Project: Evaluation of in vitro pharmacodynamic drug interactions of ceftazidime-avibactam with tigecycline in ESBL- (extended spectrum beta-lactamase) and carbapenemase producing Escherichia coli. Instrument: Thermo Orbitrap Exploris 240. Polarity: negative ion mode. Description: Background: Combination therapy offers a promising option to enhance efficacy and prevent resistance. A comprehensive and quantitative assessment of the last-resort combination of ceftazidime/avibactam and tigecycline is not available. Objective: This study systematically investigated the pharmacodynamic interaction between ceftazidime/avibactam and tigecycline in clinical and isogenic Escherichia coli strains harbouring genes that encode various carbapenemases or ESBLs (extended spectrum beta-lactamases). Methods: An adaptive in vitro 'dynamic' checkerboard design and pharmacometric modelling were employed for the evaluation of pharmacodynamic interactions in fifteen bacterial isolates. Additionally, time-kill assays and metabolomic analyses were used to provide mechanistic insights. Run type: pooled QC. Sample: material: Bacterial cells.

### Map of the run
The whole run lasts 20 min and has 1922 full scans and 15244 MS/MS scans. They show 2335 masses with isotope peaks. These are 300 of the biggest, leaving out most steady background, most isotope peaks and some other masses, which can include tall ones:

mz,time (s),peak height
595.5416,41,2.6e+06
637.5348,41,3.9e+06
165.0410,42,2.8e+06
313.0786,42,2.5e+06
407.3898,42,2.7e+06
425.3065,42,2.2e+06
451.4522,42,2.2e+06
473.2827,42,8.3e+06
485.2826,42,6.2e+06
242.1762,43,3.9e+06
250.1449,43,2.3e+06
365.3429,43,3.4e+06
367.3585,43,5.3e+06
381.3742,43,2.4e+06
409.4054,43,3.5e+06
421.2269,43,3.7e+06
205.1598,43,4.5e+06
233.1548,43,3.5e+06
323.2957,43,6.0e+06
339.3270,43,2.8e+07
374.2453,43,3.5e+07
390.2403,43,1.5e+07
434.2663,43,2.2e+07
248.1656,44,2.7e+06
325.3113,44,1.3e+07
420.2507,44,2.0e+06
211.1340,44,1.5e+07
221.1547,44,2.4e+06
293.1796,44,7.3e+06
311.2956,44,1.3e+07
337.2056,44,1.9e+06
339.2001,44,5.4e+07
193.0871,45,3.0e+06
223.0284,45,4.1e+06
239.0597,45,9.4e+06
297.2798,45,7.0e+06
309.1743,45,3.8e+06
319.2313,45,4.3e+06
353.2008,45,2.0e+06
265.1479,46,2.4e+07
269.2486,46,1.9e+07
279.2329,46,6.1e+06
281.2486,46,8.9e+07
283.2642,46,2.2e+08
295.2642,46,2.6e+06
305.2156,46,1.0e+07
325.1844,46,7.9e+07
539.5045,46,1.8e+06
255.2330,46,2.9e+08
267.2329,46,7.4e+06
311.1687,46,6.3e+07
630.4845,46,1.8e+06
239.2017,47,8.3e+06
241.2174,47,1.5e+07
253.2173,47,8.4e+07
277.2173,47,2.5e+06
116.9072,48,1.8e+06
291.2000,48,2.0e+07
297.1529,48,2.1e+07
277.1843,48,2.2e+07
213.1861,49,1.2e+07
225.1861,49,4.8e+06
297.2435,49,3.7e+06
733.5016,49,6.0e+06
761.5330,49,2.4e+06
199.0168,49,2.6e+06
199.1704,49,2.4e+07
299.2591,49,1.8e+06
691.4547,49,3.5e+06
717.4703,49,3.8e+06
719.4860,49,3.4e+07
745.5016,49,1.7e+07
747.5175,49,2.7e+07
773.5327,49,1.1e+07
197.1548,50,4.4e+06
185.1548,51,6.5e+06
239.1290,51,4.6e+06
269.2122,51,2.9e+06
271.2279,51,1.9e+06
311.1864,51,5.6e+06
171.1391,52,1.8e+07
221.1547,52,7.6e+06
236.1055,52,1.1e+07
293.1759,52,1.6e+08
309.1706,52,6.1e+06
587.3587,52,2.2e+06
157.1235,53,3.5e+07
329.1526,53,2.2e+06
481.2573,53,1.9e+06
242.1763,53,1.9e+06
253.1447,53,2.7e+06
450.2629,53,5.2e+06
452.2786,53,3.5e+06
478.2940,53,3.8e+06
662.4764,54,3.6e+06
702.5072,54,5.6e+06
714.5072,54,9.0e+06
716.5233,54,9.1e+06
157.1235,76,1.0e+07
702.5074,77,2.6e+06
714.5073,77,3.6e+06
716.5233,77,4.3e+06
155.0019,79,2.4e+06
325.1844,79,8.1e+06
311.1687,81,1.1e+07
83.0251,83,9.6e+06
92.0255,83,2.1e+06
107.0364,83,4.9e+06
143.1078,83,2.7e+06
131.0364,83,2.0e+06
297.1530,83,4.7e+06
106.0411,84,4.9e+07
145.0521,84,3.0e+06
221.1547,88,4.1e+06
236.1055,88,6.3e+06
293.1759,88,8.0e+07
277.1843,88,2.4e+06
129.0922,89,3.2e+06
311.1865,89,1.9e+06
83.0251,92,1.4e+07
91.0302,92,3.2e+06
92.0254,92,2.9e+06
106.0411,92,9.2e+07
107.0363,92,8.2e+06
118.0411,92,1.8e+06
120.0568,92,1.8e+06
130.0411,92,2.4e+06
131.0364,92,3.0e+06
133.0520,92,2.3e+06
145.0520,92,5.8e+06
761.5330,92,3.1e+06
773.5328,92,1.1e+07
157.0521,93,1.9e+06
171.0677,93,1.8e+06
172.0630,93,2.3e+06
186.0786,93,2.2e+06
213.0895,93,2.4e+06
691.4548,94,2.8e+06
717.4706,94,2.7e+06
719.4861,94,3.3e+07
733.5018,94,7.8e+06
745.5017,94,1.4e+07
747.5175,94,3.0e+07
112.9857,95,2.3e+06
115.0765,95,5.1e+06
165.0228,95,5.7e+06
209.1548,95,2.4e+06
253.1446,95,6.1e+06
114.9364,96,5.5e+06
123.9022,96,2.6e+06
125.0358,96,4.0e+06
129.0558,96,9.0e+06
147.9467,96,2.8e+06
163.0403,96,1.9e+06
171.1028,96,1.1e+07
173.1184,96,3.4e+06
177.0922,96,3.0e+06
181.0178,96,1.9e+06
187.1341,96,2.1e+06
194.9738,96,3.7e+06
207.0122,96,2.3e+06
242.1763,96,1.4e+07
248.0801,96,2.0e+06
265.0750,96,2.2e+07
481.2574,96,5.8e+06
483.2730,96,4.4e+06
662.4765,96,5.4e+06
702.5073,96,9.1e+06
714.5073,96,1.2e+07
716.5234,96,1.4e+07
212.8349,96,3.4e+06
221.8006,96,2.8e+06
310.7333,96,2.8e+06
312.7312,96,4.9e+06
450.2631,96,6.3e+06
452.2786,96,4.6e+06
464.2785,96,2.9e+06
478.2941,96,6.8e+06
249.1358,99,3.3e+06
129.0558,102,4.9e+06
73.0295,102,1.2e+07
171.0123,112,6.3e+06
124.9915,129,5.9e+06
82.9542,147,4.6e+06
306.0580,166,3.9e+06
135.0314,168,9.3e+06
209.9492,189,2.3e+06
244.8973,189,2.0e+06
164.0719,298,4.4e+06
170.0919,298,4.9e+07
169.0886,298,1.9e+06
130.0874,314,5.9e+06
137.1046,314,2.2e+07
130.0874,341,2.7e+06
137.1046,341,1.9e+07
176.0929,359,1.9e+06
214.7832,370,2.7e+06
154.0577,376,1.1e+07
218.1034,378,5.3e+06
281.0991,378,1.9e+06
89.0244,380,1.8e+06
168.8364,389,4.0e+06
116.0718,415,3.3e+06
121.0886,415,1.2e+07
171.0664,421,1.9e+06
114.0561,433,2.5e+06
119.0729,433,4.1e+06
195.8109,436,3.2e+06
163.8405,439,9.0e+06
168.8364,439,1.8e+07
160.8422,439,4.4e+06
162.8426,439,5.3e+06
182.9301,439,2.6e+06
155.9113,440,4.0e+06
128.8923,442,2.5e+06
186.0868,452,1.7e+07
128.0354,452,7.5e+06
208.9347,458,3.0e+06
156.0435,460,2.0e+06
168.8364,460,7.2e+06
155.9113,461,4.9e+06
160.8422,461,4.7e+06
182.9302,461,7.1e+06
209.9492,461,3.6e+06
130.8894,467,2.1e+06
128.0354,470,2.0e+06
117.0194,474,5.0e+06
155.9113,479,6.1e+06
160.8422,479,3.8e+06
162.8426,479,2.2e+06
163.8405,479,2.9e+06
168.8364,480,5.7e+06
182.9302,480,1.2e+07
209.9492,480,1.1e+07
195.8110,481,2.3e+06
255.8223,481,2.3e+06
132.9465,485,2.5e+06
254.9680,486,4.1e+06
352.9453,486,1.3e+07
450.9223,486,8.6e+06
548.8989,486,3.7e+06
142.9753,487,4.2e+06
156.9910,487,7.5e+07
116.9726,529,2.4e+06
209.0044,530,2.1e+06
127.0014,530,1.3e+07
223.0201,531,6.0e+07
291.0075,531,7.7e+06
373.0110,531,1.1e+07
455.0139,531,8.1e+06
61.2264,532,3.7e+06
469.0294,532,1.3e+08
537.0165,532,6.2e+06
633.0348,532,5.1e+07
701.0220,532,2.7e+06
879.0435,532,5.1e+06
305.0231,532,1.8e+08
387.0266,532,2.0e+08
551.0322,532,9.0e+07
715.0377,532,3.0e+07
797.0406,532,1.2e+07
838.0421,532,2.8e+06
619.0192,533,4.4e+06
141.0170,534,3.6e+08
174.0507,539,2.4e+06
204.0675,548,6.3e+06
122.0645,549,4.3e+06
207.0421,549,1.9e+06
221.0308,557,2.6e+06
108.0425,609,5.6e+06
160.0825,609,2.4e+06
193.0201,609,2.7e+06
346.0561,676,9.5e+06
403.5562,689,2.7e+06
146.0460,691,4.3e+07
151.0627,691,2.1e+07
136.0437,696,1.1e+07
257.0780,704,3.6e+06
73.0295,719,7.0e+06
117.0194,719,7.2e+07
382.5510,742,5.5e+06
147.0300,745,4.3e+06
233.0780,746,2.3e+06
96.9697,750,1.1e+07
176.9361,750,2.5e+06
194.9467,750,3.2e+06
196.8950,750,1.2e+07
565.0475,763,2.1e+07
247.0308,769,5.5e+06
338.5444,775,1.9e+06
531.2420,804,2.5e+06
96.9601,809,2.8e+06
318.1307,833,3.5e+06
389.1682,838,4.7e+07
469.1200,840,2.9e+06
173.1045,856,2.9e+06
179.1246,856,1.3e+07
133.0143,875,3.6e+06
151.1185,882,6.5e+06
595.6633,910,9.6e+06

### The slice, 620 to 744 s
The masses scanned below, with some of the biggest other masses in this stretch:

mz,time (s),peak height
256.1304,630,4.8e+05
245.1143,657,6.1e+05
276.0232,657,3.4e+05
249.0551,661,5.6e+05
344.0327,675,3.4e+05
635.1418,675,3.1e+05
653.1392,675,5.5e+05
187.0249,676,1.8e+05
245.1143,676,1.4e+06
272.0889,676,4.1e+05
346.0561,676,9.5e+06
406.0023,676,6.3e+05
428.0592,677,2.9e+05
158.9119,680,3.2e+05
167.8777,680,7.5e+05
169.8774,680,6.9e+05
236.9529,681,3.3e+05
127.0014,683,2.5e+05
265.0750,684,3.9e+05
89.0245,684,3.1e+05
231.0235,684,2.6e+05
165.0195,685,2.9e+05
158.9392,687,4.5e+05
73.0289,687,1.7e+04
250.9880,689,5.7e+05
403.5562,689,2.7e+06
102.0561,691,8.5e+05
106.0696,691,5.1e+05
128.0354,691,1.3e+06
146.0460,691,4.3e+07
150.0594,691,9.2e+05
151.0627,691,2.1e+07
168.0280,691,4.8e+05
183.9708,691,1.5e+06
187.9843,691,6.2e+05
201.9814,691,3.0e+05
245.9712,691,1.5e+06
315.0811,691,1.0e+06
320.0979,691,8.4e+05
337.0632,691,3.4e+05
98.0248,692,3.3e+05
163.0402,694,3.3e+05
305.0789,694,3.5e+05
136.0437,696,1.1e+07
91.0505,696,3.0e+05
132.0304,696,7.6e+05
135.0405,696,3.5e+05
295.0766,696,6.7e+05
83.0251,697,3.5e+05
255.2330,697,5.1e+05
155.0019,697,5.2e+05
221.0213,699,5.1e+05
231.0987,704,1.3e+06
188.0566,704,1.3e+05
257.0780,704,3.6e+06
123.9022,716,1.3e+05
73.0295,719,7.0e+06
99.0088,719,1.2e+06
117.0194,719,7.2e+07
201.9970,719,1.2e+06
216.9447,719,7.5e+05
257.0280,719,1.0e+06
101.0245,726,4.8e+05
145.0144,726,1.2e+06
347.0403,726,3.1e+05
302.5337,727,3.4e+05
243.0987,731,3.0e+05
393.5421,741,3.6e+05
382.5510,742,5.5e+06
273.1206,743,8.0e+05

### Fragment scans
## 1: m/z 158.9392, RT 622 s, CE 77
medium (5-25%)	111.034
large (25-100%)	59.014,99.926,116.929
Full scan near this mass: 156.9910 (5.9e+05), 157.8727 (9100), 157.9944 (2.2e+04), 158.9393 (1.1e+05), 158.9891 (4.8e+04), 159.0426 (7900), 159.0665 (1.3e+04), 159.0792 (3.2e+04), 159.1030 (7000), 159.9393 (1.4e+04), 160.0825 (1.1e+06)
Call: Likely inorganic or metal-containing ion. A better scan would help confirm this. The spectrum may be mixed.

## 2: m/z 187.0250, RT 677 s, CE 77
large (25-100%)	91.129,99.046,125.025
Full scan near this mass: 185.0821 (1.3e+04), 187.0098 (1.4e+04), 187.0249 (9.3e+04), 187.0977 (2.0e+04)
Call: The ion is C7H7O6-.
Peak assignments:
- 99.046 C5H7O2- (C2O4 lost)
- 125.025 C6H5O3- (CH2O3 lost)

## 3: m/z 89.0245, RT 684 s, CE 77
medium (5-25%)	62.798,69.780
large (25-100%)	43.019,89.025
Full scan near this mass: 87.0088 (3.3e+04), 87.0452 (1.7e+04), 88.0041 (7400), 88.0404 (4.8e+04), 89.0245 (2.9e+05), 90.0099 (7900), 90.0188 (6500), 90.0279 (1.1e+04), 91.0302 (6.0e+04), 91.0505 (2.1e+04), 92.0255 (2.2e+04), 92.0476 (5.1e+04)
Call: The ion is C3H5O3-. A better scan would help confirm this.
Peak assignments:
- 43.019 C2H3O- (CH2O2 lost)
- 89.025 C3H5O3- (precursor)

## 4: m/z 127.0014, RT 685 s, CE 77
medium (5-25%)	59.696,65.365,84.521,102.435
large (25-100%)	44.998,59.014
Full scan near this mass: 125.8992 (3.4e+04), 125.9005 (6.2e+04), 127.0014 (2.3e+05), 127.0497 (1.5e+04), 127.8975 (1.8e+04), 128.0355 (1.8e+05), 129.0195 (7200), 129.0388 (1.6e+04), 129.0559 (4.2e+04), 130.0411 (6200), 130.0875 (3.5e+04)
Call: Reads as salt cluster ion (C3H4O4Na-).

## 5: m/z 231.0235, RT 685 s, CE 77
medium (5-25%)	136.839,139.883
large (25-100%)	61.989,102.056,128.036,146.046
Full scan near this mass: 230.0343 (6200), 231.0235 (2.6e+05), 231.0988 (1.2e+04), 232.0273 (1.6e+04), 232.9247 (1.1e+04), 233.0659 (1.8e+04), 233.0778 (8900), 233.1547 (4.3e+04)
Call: No confident formula. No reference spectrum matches.

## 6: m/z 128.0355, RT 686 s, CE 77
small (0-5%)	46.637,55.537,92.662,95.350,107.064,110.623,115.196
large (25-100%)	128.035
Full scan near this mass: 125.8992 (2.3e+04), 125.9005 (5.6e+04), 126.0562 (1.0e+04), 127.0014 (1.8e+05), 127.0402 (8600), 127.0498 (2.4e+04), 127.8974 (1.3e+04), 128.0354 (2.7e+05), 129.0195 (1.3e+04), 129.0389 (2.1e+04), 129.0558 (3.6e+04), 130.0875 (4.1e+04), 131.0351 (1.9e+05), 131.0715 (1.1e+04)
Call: Ion formula probably C5H6NO3-. A better scan would help confirm this.

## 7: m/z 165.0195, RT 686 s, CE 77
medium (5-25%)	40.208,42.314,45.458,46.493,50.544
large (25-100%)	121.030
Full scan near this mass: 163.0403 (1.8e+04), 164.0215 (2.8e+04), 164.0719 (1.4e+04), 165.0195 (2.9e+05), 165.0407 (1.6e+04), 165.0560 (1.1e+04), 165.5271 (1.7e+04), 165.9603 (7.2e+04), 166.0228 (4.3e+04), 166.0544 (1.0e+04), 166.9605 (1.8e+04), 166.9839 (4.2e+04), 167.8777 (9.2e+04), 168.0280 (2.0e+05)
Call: Likely formula C8H6O4 ([M-H]-, ion C8H5O4-). A better scan would help confirm this.
Peak assignments:
- 121.030 C7H5O2- (CO2 lost)

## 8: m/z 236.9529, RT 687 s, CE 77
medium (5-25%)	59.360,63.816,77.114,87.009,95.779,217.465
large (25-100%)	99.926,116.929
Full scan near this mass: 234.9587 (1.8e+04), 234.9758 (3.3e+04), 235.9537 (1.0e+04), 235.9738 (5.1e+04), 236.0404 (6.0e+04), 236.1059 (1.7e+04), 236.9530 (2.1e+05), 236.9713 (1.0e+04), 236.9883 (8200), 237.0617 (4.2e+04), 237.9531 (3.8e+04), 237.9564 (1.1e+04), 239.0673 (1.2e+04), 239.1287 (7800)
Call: Likely inorganic or metal-containing ion. A better scan would help confirm this.

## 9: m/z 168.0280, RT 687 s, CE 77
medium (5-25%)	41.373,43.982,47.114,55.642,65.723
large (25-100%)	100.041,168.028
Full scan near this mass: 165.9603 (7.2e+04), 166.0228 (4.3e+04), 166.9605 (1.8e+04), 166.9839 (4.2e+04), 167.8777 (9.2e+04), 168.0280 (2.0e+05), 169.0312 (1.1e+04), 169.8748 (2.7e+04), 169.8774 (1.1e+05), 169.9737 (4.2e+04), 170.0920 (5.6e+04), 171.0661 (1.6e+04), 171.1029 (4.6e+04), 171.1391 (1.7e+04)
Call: The ion is C5H7NNaO4-. This ion alone may not settle the call.

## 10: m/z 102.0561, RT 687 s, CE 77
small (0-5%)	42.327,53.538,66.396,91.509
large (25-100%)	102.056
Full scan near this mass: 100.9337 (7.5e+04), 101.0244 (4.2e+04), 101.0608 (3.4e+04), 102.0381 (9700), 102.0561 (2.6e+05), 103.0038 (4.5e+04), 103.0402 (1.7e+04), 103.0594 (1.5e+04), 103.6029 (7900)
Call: The ion is C4H8NO2-. A better scan would help confirm this.

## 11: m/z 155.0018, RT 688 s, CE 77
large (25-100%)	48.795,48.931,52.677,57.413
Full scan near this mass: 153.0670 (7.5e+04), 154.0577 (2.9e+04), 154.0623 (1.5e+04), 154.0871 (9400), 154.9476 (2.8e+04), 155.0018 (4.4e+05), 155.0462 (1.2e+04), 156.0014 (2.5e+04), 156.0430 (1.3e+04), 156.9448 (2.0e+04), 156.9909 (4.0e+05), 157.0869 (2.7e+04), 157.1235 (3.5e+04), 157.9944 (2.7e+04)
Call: Ion formula probably C3H7O5S-. A better scan would help confirm this. Much of the strong signal is not assigned to this ion.

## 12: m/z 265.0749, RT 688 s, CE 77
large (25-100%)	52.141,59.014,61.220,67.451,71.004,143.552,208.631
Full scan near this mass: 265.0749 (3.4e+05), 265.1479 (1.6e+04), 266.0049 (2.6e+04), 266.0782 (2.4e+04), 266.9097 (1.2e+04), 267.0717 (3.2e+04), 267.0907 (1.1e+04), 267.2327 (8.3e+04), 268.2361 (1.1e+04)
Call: Ion formula probably C10H17O6S-. A better scan would help confirm this. Much of the strong signal is not assigned to this ion.

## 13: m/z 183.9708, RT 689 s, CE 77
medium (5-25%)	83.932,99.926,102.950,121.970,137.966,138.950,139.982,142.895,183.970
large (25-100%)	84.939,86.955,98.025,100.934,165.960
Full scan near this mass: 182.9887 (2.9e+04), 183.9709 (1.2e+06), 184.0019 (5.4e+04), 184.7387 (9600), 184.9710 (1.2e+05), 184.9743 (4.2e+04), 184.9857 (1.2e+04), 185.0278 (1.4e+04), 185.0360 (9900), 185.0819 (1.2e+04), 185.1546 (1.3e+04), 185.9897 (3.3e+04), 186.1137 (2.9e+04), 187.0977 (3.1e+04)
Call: Likely inorganic or metal-containing ion.

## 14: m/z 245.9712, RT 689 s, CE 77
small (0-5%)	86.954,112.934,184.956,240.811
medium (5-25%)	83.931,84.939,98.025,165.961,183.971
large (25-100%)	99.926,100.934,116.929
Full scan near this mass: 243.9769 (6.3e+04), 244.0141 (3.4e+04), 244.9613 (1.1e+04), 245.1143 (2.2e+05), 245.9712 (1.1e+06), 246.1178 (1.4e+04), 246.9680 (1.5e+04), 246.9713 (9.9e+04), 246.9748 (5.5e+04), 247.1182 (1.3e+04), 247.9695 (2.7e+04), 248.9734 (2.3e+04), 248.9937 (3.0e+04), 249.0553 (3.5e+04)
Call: Likely inorganic or metal-containing ion.

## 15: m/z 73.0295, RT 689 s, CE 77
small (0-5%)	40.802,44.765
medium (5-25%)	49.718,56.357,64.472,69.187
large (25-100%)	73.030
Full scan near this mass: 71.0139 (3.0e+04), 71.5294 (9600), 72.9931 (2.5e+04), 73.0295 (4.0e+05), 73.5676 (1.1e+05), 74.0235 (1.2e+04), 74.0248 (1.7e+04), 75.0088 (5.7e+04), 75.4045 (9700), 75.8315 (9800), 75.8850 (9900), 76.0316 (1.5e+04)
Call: The ion is C3H5O2-. A better scan would help confirm this.

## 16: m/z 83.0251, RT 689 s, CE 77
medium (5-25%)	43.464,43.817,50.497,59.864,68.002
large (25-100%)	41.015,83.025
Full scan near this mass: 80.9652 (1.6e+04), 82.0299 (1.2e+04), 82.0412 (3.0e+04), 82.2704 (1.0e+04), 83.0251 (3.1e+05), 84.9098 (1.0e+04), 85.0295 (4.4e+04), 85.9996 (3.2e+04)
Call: Likely formula C3H4N2O ([M-H]-, ion C3H3N2O-).
Peak assignments:
- 68.002 C2N2O-•
- 83.025 C3H3N2O- (precursor)
Chance of each structure for C3H4N2O [M-H]-:
- N-cyanoacetamide, CC(=O)NC#N: 43%
- other: 57%

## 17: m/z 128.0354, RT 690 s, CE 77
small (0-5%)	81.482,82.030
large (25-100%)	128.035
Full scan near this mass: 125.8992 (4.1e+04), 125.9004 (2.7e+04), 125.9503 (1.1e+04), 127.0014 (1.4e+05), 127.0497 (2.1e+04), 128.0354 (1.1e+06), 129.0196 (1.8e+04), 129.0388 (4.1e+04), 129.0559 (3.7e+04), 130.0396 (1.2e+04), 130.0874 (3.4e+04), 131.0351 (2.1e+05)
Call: The ion is C5H6NO3-. A better scan would help confirm this.

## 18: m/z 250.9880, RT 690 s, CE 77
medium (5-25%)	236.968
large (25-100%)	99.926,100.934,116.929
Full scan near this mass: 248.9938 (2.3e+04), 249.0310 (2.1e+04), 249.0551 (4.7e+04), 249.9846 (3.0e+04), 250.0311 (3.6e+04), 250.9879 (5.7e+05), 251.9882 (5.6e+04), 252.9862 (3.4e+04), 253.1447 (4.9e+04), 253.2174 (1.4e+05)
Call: Likely inorganic or metal-containing ion.

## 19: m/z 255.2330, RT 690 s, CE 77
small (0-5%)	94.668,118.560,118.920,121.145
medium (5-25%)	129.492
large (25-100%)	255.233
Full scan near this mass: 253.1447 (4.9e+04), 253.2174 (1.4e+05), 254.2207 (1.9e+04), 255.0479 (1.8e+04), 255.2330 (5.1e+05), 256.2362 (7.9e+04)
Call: Ion formula probably C16H31O2-. A better scan would help confirm this.

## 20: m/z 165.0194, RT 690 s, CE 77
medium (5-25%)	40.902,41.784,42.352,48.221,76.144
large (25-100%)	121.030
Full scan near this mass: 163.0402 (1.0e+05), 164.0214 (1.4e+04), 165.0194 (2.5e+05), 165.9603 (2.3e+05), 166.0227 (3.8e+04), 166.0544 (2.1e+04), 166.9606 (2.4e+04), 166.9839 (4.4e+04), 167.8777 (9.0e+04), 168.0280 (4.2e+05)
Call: Likely formula C8H6O4 ([M-H]-, ion C8H5O4-). A better scan would help confirm this.
Peak assignments:
- 121.030 C7H5O2- (CO2 lost)

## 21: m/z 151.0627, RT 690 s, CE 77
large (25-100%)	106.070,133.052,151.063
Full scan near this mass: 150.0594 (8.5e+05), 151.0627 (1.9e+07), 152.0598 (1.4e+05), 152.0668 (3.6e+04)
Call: Ion formula probably C6H7N4O-. A better scan would help confirm this. Much of the strong signal is not assigned to this ion.

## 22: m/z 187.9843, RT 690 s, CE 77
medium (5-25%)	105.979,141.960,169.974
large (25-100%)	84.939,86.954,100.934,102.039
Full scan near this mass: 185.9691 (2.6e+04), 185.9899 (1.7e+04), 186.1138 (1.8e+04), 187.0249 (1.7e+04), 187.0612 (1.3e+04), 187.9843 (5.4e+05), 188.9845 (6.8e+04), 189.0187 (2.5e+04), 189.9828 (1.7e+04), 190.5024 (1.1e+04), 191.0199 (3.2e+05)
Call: Likely inorganic or metal-containing ion.

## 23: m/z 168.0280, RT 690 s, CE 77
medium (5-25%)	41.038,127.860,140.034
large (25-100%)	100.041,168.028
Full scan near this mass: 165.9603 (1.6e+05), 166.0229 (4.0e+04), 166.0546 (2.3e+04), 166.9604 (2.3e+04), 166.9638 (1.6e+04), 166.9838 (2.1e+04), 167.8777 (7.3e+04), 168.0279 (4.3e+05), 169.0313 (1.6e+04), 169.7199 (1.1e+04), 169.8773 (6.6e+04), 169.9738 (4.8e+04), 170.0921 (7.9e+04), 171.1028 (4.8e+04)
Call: Likely glutamic acid, NC(CCC(=O)O)C(=O)O (C5H9NO4, [M+Na-2H]-). Class: Carboxylic acids and derivatives. This ion alone may not settle the call.
Peak assignments:
- 100.041 C4H6NO2- (CHNaO2 lost)
- 140.034 C4H7NNaO3- (CO lost)
- 168.028 C5H7NNaO4- (precursor)

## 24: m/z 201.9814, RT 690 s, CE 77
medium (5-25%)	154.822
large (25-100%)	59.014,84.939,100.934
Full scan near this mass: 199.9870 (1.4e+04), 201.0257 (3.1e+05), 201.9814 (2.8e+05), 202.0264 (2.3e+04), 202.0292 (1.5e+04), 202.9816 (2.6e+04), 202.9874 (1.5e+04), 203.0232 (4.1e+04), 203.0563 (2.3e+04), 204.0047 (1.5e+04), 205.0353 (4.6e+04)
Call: Likely inorganic or metal-containing ion.

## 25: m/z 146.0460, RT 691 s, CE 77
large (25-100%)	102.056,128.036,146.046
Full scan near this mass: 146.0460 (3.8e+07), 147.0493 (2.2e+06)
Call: Comes out with scan 23, and the two masses fit one molecule, C5H9NO4, as [M+Na-2H]- there and [M-H]- here. glutamic acid, NC(CCC(=O)O)C(=O)O; C5H9NO4, [M-H]-. No standard was run. Class: Carboxylic acids and derivatives.
Peak assignments:
- 102.056 C4H8NO2- (CO2 lost)
- 128.036 C5H6NO3- (H2O lost)
- 146.046 C5H8NO4- (precursor)
Chance of each structure for C5H9NO4 [M-H]-:
- glutamic acid, NC(CCC(=O)O)C(=O)O: 96%
- other: 4%

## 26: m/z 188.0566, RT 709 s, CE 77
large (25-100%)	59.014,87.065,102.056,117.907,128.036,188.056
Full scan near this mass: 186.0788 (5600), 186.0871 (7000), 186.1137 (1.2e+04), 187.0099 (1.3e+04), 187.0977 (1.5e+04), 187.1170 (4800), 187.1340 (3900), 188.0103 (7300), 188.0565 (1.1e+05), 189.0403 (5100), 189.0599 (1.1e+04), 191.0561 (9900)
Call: The ion is C7H10NO5-.
Peak assignments:
- 59.014 C2H3O2- (C5H7NO3 lost)
- 102.056 C4H8NO2- (C3H2O3 lost)
- 128.036 C5H6NO3- (C2H4O2 lost)
- 188.056 C7H10NO5- (precursor)

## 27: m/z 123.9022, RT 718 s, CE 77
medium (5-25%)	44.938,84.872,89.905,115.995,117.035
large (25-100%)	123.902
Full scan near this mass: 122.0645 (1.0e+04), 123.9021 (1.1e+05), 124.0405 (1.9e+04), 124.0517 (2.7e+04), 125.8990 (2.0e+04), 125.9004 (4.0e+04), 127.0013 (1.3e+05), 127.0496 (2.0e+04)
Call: Likely inorganic or metal-containing ion.

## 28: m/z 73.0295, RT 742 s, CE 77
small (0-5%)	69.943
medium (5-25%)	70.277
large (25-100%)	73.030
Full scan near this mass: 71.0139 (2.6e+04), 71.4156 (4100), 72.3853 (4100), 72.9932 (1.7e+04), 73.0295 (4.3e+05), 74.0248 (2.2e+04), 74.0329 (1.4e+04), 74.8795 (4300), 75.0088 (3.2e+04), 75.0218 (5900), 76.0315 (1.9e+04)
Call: The ion is C3H5O2-. A better scan would help confirm this.

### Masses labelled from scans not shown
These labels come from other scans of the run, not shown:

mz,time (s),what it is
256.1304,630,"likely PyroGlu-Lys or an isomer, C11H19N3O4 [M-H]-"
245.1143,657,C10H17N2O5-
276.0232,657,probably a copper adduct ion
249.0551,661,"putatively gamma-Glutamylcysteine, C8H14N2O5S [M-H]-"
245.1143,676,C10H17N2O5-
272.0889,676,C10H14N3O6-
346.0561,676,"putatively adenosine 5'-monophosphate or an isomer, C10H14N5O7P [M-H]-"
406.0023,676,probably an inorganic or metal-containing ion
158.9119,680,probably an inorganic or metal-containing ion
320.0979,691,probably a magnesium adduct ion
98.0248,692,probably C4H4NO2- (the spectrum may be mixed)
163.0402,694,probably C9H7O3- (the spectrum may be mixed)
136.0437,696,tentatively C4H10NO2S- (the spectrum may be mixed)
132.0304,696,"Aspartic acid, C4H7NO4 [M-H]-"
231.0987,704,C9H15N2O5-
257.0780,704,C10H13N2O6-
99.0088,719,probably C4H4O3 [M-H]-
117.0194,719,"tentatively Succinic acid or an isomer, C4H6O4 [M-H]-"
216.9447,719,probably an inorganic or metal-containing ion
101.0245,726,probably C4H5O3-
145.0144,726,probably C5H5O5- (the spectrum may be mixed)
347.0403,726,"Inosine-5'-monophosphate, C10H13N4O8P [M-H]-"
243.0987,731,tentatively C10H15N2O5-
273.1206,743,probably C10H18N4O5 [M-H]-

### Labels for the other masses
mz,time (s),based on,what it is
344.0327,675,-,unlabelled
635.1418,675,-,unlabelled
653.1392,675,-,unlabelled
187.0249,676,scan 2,C7H7O6-
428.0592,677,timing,probably [M-H+CH3COONa]- of the molecule that gives 346.0561 (putatively adenosine 5'-monophosphate or an isomer)
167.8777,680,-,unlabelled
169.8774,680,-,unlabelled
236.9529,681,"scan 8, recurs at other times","probably an inorganic or metal-containing ion (perhaps background, or a peak's tail)"
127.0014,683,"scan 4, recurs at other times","probably a salt cluster ion (perhaps background, or a peak's tail)"
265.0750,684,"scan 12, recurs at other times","tentatively C10H17O6S- (the spectrum may be mixed) (perhaps background, or a peak's tail)"
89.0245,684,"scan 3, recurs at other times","probably C3H5O3- (perhaps background, or a peak's tail)"
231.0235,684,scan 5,unlabelled
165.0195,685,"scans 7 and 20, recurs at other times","probably C8H6O4 [M-H]- (perhaps background, or a peak's tail)"
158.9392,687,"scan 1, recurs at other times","probably an inorganic or metal-containing ion (perhaps background, or a peak's tail)"
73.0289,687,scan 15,probably C3H5O2-
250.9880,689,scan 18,probably an inorganic or metal-containing ion
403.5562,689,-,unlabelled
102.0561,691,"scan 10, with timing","C4H8NO2-, probably an in-source fragment of the molecule that gives 146.0460 (glutamic acid)"
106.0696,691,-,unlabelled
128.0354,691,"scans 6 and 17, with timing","C5H6NO3-, probably an in-source fragment of the molecule that gives 146.0460 (glutamic acid)"
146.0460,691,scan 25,"glutamic acid, C5H9NO4 [M-H]-"
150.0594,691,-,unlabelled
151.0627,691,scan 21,tentatively C6H7N4O- (the spectrum may be mixed)
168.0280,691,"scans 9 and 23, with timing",probably [M+Na-2H]- of the molecule that gives 146.0460 (glutamic acid)
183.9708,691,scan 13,probably an inorganic or metal-containing ion
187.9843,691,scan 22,probably an inorganic or metal-containing ion
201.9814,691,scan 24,probably an inorganic or metal-containing ion
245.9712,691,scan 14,probably an inorganic or metal-containing ion
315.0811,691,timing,probably [2M+Na-2H]- of the molecule that gives 146.0460 (glutamic acid)
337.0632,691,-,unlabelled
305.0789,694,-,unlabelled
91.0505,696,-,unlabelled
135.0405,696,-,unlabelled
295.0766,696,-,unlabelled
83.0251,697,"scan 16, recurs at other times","probably C3H4N2O [M-H]- (perhaps background, or a peak's tail)"
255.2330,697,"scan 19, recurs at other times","tentatively C16H31O2- (perhaps background, or a peak's tail)"
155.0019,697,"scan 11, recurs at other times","tentatively C3H7O5S- (the spectrum may be mixed) (perhaps background, or a peak's tail)"
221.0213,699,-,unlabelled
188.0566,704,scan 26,C7H10NO5-
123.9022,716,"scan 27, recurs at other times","probably an inorganic or metal-containing ion (perhaps background, or a peak's tail)"
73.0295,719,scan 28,probably C3H5O2-
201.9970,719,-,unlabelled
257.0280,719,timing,probably [2M+Na-2H]- of the molecule that gives 117.0194 (tentatively Succinic acid or an isomer)
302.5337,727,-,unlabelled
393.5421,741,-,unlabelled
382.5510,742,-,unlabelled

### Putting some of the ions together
- At 676 s, 2 masses probably come from one molecule, putatively adenosine 5'-monophosphate or an isomer (C10H14N5O7P): 346.0561 [M-H]- and 428.0592 [M-H+CH3COONa]-.
- At 691 s, 5 masses probably come from one molecule, glutamic acid (C5H9NO4): 146.0460 [M-H]-, 168.0280 [M+Na-2H]-, 315.0811 [2M+Na-2H]-, 102.0561 fragment and 128.0354 fragment.
- At 719 s, 2 masses probably come from one molecule, tentatively Succinic acid or an isomer (C4H6O4): 117.0194 [M-H]- and 257.0280 [2M+Na-2H]-.